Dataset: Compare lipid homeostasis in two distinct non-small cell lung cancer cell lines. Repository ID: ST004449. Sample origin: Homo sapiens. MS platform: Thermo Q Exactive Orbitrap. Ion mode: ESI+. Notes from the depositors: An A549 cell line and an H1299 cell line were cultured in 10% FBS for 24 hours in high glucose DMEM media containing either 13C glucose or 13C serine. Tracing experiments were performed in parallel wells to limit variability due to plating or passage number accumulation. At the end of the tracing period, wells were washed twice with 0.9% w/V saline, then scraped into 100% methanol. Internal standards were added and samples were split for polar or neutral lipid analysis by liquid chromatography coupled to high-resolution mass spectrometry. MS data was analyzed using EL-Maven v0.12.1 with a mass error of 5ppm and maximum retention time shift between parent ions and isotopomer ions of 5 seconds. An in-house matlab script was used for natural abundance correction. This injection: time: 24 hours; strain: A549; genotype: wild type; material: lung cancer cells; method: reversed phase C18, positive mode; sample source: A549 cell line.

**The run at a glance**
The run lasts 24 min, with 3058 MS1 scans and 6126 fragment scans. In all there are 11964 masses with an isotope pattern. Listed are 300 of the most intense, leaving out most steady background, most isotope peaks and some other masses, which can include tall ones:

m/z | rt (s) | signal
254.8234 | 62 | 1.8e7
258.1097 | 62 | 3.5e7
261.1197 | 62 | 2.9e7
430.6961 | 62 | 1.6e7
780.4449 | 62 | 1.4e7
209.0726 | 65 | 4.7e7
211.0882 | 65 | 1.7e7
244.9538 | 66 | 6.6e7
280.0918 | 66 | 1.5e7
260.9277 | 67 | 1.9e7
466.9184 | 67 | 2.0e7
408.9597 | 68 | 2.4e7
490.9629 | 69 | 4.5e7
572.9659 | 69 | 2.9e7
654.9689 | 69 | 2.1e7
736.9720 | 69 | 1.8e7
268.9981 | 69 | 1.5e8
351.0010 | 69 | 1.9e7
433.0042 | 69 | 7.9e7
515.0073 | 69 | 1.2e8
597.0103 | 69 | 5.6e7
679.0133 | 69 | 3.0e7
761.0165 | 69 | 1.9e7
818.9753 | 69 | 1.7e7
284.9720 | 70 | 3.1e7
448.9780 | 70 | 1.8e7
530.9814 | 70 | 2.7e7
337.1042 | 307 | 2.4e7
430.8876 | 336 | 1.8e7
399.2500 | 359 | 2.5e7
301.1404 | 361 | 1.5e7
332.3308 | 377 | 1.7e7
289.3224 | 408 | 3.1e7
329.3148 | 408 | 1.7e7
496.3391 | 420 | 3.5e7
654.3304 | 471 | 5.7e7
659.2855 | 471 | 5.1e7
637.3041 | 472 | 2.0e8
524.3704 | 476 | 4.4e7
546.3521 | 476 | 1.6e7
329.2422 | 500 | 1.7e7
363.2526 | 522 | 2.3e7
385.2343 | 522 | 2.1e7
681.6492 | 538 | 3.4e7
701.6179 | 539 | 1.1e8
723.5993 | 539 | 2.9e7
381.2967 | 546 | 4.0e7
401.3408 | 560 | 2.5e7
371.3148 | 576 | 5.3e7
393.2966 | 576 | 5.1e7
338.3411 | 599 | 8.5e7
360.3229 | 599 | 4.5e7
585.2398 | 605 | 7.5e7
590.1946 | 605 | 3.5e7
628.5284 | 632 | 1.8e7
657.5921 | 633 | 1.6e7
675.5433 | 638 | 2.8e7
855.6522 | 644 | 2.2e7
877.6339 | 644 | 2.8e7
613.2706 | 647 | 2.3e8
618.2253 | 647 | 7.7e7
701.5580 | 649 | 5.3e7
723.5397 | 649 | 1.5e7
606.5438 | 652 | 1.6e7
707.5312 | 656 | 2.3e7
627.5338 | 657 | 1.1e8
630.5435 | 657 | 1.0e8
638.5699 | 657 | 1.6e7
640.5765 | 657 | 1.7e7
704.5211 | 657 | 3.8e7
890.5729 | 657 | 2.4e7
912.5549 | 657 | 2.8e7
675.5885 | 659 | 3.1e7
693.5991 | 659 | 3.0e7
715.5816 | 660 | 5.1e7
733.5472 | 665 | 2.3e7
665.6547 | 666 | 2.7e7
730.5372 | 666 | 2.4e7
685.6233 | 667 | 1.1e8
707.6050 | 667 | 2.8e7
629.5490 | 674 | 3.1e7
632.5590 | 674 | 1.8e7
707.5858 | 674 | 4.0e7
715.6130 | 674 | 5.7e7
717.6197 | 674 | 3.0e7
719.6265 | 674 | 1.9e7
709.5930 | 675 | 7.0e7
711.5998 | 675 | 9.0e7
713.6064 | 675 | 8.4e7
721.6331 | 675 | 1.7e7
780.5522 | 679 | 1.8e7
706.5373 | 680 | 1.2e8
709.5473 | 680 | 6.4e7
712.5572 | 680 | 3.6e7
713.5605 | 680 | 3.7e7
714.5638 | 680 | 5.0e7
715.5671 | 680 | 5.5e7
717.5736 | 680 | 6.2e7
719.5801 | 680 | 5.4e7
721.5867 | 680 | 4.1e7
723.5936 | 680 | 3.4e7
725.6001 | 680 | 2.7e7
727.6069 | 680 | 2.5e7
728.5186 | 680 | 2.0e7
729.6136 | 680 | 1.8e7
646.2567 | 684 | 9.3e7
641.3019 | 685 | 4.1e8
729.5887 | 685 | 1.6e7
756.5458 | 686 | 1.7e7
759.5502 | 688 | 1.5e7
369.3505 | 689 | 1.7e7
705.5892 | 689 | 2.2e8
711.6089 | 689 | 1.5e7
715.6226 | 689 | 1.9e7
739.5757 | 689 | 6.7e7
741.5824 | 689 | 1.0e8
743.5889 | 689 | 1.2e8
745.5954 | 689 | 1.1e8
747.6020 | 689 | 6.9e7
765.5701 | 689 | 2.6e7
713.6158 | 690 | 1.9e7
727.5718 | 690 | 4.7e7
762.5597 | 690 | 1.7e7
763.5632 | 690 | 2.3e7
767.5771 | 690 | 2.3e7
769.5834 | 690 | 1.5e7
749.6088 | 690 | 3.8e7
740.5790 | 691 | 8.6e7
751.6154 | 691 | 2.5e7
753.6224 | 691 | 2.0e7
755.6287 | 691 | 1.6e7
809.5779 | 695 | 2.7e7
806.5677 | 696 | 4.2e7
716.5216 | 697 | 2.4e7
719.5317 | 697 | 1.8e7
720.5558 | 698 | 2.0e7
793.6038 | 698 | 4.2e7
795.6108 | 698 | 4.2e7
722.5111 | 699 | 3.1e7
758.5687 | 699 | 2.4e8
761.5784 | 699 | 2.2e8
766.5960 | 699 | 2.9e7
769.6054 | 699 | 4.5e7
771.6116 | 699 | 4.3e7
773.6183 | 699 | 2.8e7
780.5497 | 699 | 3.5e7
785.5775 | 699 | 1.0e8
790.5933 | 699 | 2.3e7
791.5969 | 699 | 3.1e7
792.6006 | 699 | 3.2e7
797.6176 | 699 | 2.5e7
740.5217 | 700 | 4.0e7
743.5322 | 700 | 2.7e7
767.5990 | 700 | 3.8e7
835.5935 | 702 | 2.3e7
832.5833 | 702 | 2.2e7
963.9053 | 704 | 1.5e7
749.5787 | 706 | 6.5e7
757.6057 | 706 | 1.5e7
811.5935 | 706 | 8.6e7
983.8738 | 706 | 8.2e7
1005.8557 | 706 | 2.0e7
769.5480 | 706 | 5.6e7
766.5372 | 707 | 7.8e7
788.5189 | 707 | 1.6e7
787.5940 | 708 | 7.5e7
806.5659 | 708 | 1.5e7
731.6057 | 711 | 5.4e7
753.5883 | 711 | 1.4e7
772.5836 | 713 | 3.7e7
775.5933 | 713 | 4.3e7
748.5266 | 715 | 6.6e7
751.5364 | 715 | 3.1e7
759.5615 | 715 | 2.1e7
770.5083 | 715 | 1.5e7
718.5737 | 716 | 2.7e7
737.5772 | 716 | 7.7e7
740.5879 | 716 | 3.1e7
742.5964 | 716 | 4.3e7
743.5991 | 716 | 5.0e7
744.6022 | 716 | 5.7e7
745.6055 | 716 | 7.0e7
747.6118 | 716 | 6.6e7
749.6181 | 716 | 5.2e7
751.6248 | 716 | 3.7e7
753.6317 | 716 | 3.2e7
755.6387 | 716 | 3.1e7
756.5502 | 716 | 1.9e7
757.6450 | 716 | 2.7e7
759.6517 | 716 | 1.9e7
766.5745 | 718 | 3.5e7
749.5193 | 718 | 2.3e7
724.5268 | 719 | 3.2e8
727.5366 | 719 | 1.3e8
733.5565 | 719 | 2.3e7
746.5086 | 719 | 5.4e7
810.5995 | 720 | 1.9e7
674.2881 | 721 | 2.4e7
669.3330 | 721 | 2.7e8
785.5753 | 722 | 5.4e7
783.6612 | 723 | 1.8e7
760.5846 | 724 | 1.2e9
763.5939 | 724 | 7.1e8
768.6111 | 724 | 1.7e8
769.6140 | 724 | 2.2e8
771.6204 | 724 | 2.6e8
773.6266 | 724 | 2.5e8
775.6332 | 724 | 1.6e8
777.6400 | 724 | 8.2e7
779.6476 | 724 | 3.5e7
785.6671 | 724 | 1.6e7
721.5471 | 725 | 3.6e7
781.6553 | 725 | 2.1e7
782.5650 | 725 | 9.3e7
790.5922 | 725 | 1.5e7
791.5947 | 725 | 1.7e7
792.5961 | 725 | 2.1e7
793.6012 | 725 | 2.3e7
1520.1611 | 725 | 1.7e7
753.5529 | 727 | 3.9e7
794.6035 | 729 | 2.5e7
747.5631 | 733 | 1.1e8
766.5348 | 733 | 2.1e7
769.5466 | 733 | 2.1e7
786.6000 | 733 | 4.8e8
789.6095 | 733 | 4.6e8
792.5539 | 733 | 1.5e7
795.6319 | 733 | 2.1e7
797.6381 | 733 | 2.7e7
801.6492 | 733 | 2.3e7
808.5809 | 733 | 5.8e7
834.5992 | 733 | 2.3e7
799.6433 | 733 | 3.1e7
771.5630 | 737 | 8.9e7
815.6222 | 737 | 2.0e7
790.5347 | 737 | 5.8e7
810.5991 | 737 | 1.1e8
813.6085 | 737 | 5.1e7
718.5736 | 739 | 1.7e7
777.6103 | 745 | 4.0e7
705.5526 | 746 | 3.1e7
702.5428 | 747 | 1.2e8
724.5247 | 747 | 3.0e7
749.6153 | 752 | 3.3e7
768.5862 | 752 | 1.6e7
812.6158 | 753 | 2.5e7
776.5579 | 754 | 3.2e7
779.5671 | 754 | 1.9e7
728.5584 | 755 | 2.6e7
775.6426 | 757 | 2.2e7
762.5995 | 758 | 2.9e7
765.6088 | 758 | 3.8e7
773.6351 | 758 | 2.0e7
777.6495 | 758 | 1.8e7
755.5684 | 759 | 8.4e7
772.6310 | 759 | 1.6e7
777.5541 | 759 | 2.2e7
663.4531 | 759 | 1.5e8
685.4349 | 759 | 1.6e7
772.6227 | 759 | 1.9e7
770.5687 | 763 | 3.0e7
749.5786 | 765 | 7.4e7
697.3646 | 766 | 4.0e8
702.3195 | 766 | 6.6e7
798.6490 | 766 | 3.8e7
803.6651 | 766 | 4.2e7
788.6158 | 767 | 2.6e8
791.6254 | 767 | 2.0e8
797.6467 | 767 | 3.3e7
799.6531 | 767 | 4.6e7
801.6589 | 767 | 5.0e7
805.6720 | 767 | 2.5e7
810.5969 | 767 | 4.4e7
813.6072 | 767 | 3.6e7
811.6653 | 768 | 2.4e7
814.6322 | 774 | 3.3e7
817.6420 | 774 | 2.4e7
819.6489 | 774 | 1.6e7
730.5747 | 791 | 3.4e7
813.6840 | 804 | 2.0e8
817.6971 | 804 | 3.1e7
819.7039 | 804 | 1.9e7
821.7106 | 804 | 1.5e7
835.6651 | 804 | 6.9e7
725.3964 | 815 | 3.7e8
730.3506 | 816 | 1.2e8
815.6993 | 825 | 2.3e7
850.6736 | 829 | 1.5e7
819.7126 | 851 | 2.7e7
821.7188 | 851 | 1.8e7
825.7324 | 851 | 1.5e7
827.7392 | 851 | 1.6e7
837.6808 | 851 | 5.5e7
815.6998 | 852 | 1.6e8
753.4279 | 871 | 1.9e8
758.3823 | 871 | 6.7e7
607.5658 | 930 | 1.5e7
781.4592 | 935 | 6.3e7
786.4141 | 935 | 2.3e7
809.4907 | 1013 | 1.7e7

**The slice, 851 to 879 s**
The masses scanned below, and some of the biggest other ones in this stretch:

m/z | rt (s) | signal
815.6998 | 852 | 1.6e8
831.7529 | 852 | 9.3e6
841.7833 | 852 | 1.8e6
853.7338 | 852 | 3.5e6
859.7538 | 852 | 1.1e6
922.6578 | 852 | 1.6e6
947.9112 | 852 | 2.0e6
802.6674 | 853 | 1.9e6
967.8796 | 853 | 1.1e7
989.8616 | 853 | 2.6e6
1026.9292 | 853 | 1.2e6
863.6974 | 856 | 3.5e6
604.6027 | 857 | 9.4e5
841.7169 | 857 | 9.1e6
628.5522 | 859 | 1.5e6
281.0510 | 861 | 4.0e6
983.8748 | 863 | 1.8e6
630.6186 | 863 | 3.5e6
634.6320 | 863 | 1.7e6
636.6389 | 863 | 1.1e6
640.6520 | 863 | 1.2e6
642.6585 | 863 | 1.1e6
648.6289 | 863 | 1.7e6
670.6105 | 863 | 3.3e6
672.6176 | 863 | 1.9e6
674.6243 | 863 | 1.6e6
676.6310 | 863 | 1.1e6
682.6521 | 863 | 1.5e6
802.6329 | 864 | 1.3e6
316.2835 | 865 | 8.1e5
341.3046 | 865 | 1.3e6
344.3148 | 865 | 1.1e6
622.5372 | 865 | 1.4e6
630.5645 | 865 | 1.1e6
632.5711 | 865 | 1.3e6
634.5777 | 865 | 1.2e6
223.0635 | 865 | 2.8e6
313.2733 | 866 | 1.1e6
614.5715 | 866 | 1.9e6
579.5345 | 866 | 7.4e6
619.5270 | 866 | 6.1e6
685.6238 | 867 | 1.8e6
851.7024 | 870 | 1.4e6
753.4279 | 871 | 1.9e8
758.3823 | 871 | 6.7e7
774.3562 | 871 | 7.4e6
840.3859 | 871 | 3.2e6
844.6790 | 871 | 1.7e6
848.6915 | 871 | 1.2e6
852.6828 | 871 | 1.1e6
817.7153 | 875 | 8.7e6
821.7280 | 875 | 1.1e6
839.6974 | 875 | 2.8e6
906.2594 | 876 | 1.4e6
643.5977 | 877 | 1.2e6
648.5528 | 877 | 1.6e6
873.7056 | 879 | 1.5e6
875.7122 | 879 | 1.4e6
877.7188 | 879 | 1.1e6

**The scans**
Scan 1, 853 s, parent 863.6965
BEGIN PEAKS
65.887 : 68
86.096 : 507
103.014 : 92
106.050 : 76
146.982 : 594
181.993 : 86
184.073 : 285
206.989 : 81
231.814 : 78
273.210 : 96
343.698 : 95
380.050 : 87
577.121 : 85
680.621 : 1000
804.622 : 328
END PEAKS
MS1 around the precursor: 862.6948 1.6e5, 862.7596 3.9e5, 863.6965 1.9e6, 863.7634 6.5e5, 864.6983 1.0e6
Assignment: Ion C49H97N2NaO6P+, likely [M+Na]+ of C49H97N2O6P; structure open.
Fragment ions:
- 804.622 C46H88NNaO6P+ (C3H9N lost)
- 146.982 C2H5NaO4P+
- 106.050 C3H8NO3+
- 86.096 C5H12N+

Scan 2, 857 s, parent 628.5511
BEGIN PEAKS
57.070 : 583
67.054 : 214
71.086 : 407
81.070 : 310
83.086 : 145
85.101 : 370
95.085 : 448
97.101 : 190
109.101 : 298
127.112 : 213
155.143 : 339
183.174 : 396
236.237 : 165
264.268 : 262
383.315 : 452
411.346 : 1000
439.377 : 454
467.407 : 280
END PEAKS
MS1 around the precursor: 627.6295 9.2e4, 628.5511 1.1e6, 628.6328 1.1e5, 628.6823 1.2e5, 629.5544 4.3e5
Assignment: The ion is C37H74NO6+.
Fragment ions:
- 467.407 C29H55O4+
- 439.377 C27H51O4+
- 411.346 C25H47O4+
- 383.315 C23H43O4+
- 264.268 C18H34N+
- 236.237 C16H30N+
- 183.174 C12H23O+
- 155.143 C10H19O+
- 127.112 C8H15O+
- 109.101 C8H13+
- 97.101 C7H13+
- 95.085 C7H11+
- 85.101 C6H13+
- 83.086 C6H11+
- 81.070 C6H9+
- 71.086 C5H11+
- 67.054 C5H7+
- 57.070 C4H9+

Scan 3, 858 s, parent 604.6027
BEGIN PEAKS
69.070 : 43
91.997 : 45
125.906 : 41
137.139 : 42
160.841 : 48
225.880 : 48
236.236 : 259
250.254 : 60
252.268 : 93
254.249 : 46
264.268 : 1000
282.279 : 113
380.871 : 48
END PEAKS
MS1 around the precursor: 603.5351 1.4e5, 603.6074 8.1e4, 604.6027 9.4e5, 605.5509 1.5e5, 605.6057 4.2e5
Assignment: The fragments point to ceramide: Cer 18:1;O2/22:0, C40H79NO3, [M+H-H2O]+.
Fragment ions:
- 282.279 C18H36NO+
- 264.268 C18H34N+
- 252.268 C17H34N+
- 236.236 C16H30N+
- 69.070 C5H9+

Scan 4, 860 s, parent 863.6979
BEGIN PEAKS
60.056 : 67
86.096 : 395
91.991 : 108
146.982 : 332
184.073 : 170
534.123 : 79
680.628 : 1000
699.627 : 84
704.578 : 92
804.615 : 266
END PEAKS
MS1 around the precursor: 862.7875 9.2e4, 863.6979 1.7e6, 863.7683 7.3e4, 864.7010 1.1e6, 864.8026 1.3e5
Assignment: Ion C49H97N2NaO6P+, likely [M+Na]+ of C49H97N2O6P; structure open. Likely class: Sphingolipids.
Fragment ions:
- 680.628 C44H83NNaO2+
- 146.982 C2H5NaO4P+
- 86.096 C5H12N+

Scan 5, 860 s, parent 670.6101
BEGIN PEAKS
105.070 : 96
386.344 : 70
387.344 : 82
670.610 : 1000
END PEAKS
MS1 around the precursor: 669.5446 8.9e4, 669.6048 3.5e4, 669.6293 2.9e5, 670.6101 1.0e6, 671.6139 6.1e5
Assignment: The ion is C42H81NNaO3+. This ion alone may not settle the call.

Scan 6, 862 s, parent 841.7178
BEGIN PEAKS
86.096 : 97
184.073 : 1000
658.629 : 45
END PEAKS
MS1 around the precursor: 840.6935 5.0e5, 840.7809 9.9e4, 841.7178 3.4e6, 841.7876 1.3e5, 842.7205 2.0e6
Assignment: Comes out with scan 1, and the two masses fit one molecule, C49H97N2O6P, as [M+Na]+ there and [M+H]+ here. Fragments are those of a sphingomyelin. Mass fits SM 44:2;O2, C49H97N2O6P, as [M+H]+.
Fragment ions:
- 658.629 C47H80N+
- 184.073 C5H15NO4P+
- 86.096 C5H12N+

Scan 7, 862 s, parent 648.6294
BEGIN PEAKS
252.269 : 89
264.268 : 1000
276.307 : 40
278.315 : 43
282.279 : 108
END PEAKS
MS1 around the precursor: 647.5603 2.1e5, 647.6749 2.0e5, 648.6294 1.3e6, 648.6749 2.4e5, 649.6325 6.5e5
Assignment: [M+H]+ of Cer 18:1;O2/24:1, C42H81NO3 (rule-based lipid annotation).
Fragment ions:
- 282.279 C18H36NO+
- 264.268 C18H34N+
- 252.269 C17H34N+

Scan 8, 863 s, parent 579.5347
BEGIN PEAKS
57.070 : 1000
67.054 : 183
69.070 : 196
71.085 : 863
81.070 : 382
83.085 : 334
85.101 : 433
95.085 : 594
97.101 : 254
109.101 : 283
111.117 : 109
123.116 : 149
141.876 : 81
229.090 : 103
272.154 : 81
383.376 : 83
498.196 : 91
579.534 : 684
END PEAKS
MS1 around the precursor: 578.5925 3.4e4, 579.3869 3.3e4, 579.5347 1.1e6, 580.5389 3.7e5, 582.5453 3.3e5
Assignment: The ion is C37H71O4+.
Fragment ions:
- 579.534 C37H71O4+ precursor
- 123.116 C9H15+
- 111.117 C8H15+
- 109.101 C8H13+
- 97.101 C7H13+
- 95.085 C7H11+
- 85.101 C6H13+
- 83.085 C6H11+
- 81.070 C6H9+
- 71.085 C5H11+
- 69.070 C5H9+
- 67.054 C5H7+
- 57.070 C4H9+

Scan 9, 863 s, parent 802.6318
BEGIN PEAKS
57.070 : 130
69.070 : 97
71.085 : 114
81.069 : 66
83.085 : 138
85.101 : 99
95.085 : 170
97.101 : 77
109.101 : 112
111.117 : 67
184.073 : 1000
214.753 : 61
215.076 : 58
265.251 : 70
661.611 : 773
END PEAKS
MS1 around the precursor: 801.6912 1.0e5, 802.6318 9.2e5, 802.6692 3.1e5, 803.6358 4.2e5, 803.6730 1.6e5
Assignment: The ion is C45H89NO8P+.
Fragment ions:
- 661.611 C43H81O4+
- 265.251 C18H33O+
- 184.073 C5H15NO4P+
- 111.117 C8H15+
- 109.101 C8H13+
- 97.101 C7H13+
- 95.085 C7H11+
- 85.101 C6H13+
- 83.085 C6H11+
- 81.069 C6H9+
- 71.085 C5H11+
- 69.070 C5H9+
- 57.070 C4H9+

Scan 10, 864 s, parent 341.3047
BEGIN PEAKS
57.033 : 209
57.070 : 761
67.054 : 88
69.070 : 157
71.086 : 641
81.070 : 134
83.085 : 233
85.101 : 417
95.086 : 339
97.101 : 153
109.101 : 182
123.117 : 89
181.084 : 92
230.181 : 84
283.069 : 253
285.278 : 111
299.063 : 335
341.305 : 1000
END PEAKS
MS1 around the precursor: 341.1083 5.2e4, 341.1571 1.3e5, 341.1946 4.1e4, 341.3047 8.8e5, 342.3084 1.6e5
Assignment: Probably MG 18:0, C21H42O4, as [M+H-H2O]+.
Fragment ions:
- 341.305 C21H41O3+ precursor
- 285.278 C18H37O2+ (C3H4O lost)
- 123.117 C9H15+
- 109.101 C8H13+
- 97.101 C7H13+
- 95.086 C7H11+
- 85.101 C6H13+
- 83.085 C6H11+
- 81.070 C6H9+
- 71.086 C5H11+
- 69.070 C5H9+
- 67.054 C5H7+
- 57.070 C4H9+
- 57.033 C3H5O+

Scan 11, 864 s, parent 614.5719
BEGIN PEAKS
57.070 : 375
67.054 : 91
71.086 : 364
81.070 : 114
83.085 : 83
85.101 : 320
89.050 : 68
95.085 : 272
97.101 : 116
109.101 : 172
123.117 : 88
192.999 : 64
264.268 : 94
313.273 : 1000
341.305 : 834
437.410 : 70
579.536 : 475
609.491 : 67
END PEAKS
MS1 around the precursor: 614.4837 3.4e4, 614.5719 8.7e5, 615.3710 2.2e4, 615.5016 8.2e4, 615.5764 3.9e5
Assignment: diacylglycerol; DG 16:0_18:0; C37H72O5; [M+NH4]+.
Fragment ions:
- 579.536 C37H71O4+ (H2O + NH3 lost)
- 341.305 C21H41O3+
- 313.273 C19H37O3+
- 264.268 C18H34N+
- 123.117 C9H15+
- 109.101 C8H13+
- 97.101 C7H13+
- 95.085 C7H11+
- 85.101 C6H13+
- 83.085 C6H11+
- 81.070 C6H9+
- 71.086 C5H11+
- 67.054 C5H7+
- 57.070 C4H9+

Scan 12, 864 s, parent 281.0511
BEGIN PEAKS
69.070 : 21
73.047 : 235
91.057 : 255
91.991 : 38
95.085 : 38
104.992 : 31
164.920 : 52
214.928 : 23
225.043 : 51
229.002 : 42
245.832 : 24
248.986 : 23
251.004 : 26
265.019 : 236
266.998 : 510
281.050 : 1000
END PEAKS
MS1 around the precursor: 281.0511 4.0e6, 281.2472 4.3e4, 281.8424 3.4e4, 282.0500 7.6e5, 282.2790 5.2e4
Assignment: Reads as siloxane background ion.

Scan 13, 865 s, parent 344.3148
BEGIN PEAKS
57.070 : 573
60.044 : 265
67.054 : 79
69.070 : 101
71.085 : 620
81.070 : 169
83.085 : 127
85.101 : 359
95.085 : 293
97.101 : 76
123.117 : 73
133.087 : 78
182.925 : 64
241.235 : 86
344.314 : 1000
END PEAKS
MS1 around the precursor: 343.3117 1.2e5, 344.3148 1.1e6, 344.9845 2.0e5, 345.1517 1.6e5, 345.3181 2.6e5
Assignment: Tentative composition C20H42NO3+.
Fragment ions:
- 344.314 C20H42NO3+ precursor
- 123.117 C9H15+
- 97.101 C7H13+
- 95.085 C7H11+
- 85.101 C6H13+
- 83.085 C6H11+
- 81.070 C6H9+
- 71.085 C5H11+
- 69.070 C5H9+
- 67.054 C5H7+
- 60.044 C2H6NO+
- 57.070 C4H9+

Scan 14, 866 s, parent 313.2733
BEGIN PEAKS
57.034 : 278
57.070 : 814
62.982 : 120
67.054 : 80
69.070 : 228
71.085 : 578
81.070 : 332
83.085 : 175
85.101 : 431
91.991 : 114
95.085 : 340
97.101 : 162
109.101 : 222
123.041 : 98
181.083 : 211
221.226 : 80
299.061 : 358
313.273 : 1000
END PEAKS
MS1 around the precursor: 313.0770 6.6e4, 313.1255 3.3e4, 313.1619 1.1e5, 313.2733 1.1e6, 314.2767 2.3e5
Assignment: Appears at about the same time as scan 11, whose fragments include this mass, so it may be a piece formed before the scan. Without that clue: The ion is C19H37O3+.
Fragment ions:
- 313.273 C19H37O3+ precursor
- 221.226 C16H29+ (C3H8O3 lost)
- 109.101 C8H13+
- 97.101 C7H13+
- 95.085 C7H11+
- 85.101 C6H13+
- 83.085 C6H11+
- 81.070 C6H9+
- 71.085 C5H11+
- 69.070 C5H9+
- 67.054 C5H7+
- 57.070 C4H9+
- 57.034 C3H5O+

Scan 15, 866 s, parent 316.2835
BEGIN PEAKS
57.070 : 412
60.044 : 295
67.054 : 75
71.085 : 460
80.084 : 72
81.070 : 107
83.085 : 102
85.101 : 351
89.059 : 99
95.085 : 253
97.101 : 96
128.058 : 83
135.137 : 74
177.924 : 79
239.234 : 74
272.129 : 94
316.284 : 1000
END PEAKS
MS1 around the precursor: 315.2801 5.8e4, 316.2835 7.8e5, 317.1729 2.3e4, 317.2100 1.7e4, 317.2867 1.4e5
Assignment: Tentative composition C18H38NO3+.
Fragment ions:
- 316.284 C18H38NO3+ precursor
- 97.101 C7H13+
- 95.085 C7H11+
- 85.101 C6H13+
- 83.085 C6H11+
- 81.070 C6H9+
- 71.085 C5H11+
- 67.054 C5H7+
- 60.044 C2H6NO+
- 57.070 C4H9+

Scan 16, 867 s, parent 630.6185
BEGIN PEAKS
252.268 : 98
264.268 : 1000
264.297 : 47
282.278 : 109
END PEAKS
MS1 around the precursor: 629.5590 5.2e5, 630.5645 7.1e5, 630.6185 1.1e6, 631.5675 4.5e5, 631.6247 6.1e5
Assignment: Elutes with scan 7, and together they fit one molecule, C42H81NO3, as [M+H]+ there and [M+H-H2O]+ here. Cer 18:1;O2/24:1, C42H81NO3, [M+H-H2O]+; ceramide by its class-specific fragments.
Fragment ions:
- 282.278 C18H36NO+
- 264.268 C18H34N+
- 252.268 C17H34N+

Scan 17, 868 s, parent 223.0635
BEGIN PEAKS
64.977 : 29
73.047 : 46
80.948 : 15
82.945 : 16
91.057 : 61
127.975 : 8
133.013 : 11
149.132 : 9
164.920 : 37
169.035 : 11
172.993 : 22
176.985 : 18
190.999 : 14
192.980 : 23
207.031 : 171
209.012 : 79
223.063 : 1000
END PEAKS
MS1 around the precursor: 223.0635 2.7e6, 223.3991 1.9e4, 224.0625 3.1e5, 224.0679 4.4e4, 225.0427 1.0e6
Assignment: Reads as siloxane background ion.

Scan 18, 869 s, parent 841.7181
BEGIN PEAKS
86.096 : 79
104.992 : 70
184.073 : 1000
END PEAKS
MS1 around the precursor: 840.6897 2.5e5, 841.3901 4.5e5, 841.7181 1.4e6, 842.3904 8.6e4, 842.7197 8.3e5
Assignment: This mass peaks at the same time as that of scan 1, and the two masses fit one molecule, C49H97N2O6P, as [M+Na]+ there and [M+H]+ here. [M+H]+ of SM 44:2;O2, C49H97N2O6P.
Fragment ions:
- 184.073 C5H15NO4P+
- 86.096 C5H12N+

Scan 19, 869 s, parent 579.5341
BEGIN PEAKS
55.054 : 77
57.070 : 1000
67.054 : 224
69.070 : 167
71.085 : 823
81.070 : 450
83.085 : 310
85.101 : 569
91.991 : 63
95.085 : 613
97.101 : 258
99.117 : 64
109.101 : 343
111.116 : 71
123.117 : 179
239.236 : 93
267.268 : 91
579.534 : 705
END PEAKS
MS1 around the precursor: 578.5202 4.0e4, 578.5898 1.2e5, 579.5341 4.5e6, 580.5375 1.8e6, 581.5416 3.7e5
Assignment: Comes out with scan 11, and together they fit one molecule, C37H72O5, as [M+NH4]+ there and [M+H-H2O]+ here. That would make the ion C37H71O4+.
Fragment ions:
- 579.534 C37H71O4+ precursor
- 267.268 C18H35O+
- 239.236 C16H31O+
- 123.117 C9H15+
- 111.116 C8H15+
- 109.101 C8H13+
- 99.117 C7H15+
- 97.101 C7H13+
- 95.085 C7H11+
- 85.101 C6H13+
- 83.085 C6H11+
- 81.070 C6H9+
- 71.085 C5H11+
- 69.070 C5H9+
- 67.054 C5H7+
- 57.070 C4H9+
- 55.054 C4H7+

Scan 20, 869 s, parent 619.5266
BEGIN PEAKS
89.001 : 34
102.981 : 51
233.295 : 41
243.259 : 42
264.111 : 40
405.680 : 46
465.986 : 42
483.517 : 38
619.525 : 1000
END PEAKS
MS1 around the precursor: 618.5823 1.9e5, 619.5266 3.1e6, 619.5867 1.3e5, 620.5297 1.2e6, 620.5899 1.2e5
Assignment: Elutes with scan 11, and the two masses fit one molecule, C37H72O5, as [M+NH4]+ there and [M+Na]+ here. So this ion is probably C37H72NaO5+.

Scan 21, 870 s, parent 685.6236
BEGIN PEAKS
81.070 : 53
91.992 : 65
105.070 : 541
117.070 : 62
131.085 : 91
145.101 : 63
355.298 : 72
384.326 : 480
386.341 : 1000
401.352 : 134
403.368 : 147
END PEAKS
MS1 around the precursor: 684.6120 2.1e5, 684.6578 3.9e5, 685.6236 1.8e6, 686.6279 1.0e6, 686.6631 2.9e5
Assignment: Tentative composition C44H81N2O3+.
Fragment ions:
- 403.368 C26H47N2O+
- 401.352 C26H45N2O+
- 386.341 C26H44NO+
- 384.326 C26H42NO+
- 355.298 C25H39O+
- 145.101 C11H13+
- 131.085 C10H11+
- 117.070 C9H9+
- 105.070 C8H9+
- 81.070 C6H9+
Ranked candidates for C44H80N2O3 [M+H]+:
- CCCCCCCCCCCCCCCCCC(=O)NCc1cccc(CNC(=O)CCCCCCCCCCC(O)CCCCCC)c1, p=0.15
- CCCCCCCCCCCCCCCCCC(=O)NCc1ccc(CNC(=O)CCCCCCCCCCC(O)CCCCCC)cc1 (in silico), p=0.04
- other, p=0.81

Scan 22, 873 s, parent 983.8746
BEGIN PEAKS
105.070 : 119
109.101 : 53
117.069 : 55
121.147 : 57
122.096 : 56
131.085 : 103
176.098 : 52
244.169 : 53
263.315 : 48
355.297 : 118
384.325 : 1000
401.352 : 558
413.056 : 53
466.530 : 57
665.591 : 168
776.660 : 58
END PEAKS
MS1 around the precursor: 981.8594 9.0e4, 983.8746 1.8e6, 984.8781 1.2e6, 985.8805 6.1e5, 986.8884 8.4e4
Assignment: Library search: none. No formula scored well. Small ions: 131.085 C10H11+, 122.096 C8H12N+, 117.069 C9H9+, 109.101 C8H13+, 105.070 C8H9+.

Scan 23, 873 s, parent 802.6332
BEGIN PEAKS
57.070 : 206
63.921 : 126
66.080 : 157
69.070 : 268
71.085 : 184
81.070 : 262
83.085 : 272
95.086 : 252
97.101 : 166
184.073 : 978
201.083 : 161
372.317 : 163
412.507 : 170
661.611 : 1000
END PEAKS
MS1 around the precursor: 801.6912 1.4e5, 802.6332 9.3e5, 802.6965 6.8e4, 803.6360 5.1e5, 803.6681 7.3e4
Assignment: The ion is C45H89NO8P+.
Fragment ions:
- 661.611 C43H81O4+
- 184.073 C5H15NO4P+
- 97.101 C7H13+
- 95.086 C7H11+
- 83.085 C6H11+
- 81.070 C6H9+
- 71.085 C5H11+
- 69.070 C5H9+
- 57.070 C4H9+

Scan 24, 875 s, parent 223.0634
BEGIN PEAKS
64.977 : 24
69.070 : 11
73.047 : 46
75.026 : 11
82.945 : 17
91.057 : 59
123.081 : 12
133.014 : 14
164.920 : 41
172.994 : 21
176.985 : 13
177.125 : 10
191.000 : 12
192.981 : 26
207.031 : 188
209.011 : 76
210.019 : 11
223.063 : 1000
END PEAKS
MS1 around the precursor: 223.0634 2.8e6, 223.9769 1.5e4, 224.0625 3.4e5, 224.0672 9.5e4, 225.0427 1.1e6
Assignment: Reads as siloxane background ion.

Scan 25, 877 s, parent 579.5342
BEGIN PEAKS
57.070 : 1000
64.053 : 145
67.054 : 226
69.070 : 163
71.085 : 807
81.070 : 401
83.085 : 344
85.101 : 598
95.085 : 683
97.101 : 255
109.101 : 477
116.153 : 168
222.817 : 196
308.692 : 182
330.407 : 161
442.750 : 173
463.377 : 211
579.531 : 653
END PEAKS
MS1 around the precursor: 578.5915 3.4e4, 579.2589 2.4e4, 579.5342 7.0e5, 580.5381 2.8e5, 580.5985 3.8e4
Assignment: This mass peaks at the same time as that of scan 11, and together they fit one molecule, C37H72O5, as [M+NH4]+ there and [M+H-H2O]+ here. That would make the ion C37H71O4+.
Fragment ions:
- 579.531 C37H71O4+ precursor
- 109.101 C8H13+
- 97.101 C7H13+
- 95.085 C7H11+
- 85.101 C6H13+
- 83.085 C6H11+
- 81.070 C6H9+
- 71.085 C5H11+
- 69.070 C5H9+
- 67.054 C5H7+
- 57.070 C4H9+

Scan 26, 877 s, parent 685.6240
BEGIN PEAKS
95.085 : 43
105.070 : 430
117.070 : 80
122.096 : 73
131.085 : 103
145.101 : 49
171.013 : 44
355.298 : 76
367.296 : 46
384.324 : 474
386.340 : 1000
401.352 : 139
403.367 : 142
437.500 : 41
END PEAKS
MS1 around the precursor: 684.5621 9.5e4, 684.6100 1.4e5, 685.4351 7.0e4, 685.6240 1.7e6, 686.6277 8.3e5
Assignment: Tentative composition C44H81N2O3+.
Fragment ions:
- 403.367 C26H47N2O+
- 401.352 C26H45N2O+
- 386.340 C26H44NO+
- 384.324 C26H42NO+
- 367.296 C21H39N2O3+
- 355.298 C25H39O+
- 145.101 C11H13+
- 131.085 C10H11+
- 122.096 C8H12N+
- 117.070 C9H9+
- 105.070 C8H9+
- 95.085 C7H11+
Ranked candidates for C44H80N2O3 [M+H]+:
- CCCCCCCCCCCCCCCCCC(=O)NCc1cccc(CNC(=O)CCCCCCCCCCC(O)CCCCCC)c1, p=0.15
- CCCCCCCCCCCCCCCCCC(=O)NCc1ccc(CNC(=O)CCCCCCCCCCC(O)CCCCCC)cc1 (in silico), p=0.04
- other, p=0.81

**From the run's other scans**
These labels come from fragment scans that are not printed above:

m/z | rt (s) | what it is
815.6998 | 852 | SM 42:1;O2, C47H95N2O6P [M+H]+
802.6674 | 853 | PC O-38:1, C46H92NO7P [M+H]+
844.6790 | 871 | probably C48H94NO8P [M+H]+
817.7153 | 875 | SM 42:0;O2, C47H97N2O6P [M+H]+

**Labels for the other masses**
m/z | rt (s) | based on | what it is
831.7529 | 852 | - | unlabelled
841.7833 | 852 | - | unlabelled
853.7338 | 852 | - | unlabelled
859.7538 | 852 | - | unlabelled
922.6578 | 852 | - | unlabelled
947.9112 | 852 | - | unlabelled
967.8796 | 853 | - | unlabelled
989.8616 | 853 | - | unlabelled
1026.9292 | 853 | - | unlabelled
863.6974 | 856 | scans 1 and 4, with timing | probably [M+Na]+ of the molecule that gives 841.7169 (SM 44:2;O2)
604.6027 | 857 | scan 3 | Cer 18:1;O2/22:0, C40H79NO3 [M+H-H2O]+
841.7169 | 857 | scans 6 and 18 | SM 44:2;O2, C49H97N2O6P [M+H]+
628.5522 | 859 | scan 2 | C37H74NO6+
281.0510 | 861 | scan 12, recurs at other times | probably a siloxane background ion (perhaps background, or a peak's tail)
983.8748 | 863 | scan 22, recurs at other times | unlabelled (perhaps background, or a peak's tail)
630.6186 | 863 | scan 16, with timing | probably [M+H-H2O]+ of the molecule that gives 648.6289 (Cer 18:1;O2/24:1)
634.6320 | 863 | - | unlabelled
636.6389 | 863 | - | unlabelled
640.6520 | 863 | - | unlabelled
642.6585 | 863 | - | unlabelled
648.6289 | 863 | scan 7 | Cer 18:1;O2/24:1, C42H81NO3 [M+H]+
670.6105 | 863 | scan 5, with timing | probably [M+Na]+ of the molecule that gives 648.6289 (Cer 18:1;O2/24:1)
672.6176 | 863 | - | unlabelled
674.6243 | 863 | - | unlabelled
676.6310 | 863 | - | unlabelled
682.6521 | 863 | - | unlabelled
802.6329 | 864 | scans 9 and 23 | C45H89NO8P+
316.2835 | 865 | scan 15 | tentatively C18H38NO3+
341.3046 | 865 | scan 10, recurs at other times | likely MG 18:0, C21H42O4 [M+H-H2O]+ (perhaps background, or a peak's tail)
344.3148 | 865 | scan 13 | tentatively C20H42NO3+
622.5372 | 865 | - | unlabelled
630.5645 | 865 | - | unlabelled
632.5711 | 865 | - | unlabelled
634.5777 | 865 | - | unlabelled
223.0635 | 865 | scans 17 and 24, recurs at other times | probably a siloxane background ion (perhaps background, or a peak's tail)
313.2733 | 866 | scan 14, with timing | C19H37O3+, probably an in-source fragment of the molecule that gives 614.5715 (DG 16:0_18:0)
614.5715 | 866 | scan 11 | DG 16:0_18:0, C37H72O5 [M+NH4]+
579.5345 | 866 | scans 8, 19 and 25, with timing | probably [M+H-H2O]+ of the molecule that gives 614.5715 (DG 16:0_18:0)
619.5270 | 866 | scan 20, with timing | probably [M+Na]+ of the molecule that gives 614.5715 (DG 16:0_18:0)
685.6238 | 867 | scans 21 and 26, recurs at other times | tentatively C44H81N2O3+ (perhaps background, or a peak's tail)
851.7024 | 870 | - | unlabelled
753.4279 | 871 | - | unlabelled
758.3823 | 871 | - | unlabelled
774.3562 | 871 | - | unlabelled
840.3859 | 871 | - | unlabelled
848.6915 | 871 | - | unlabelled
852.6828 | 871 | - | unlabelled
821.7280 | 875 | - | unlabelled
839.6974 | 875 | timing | probably [M+Na]+ of the molecule that gives 817.7153 (SM 42:0;O2)
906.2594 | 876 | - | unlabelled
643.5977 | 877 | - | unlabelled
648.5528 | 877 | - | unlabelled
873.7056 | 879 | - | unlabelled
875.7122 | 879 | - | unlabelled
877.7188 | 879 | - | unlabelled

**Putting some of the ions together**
- At 857 s, 2 masses probably come from one molecule, SM 44:2;O2 (C49H97N2O6P): 841.7169 [M+H]+ and 863.6974 [M+Na]+.
- At 863 s, 3 masses probably come from one molecule, Cer 18:1;O2/24:1 (C42H81NO3): 648.6289 [M+H]+, 670.6105 [M+Na]+ and 630.6186 [M+H-H2O]+.
- At 866 s, 4 masses probably come from one molecule, DG 16:0_18:0 (C37H72O5): 614.5715 [M+NH4]+, 619.5270 [M+Na]+, 579.5345 [M+H-H2O]+ and 313.2733 fragment.
- At 875 s, 2 masses probably come from one molecule, SM 42:0;O2 (C47H97N2O6P): 817.7153 [M+H]+ and 839.6974 [M+Na]+.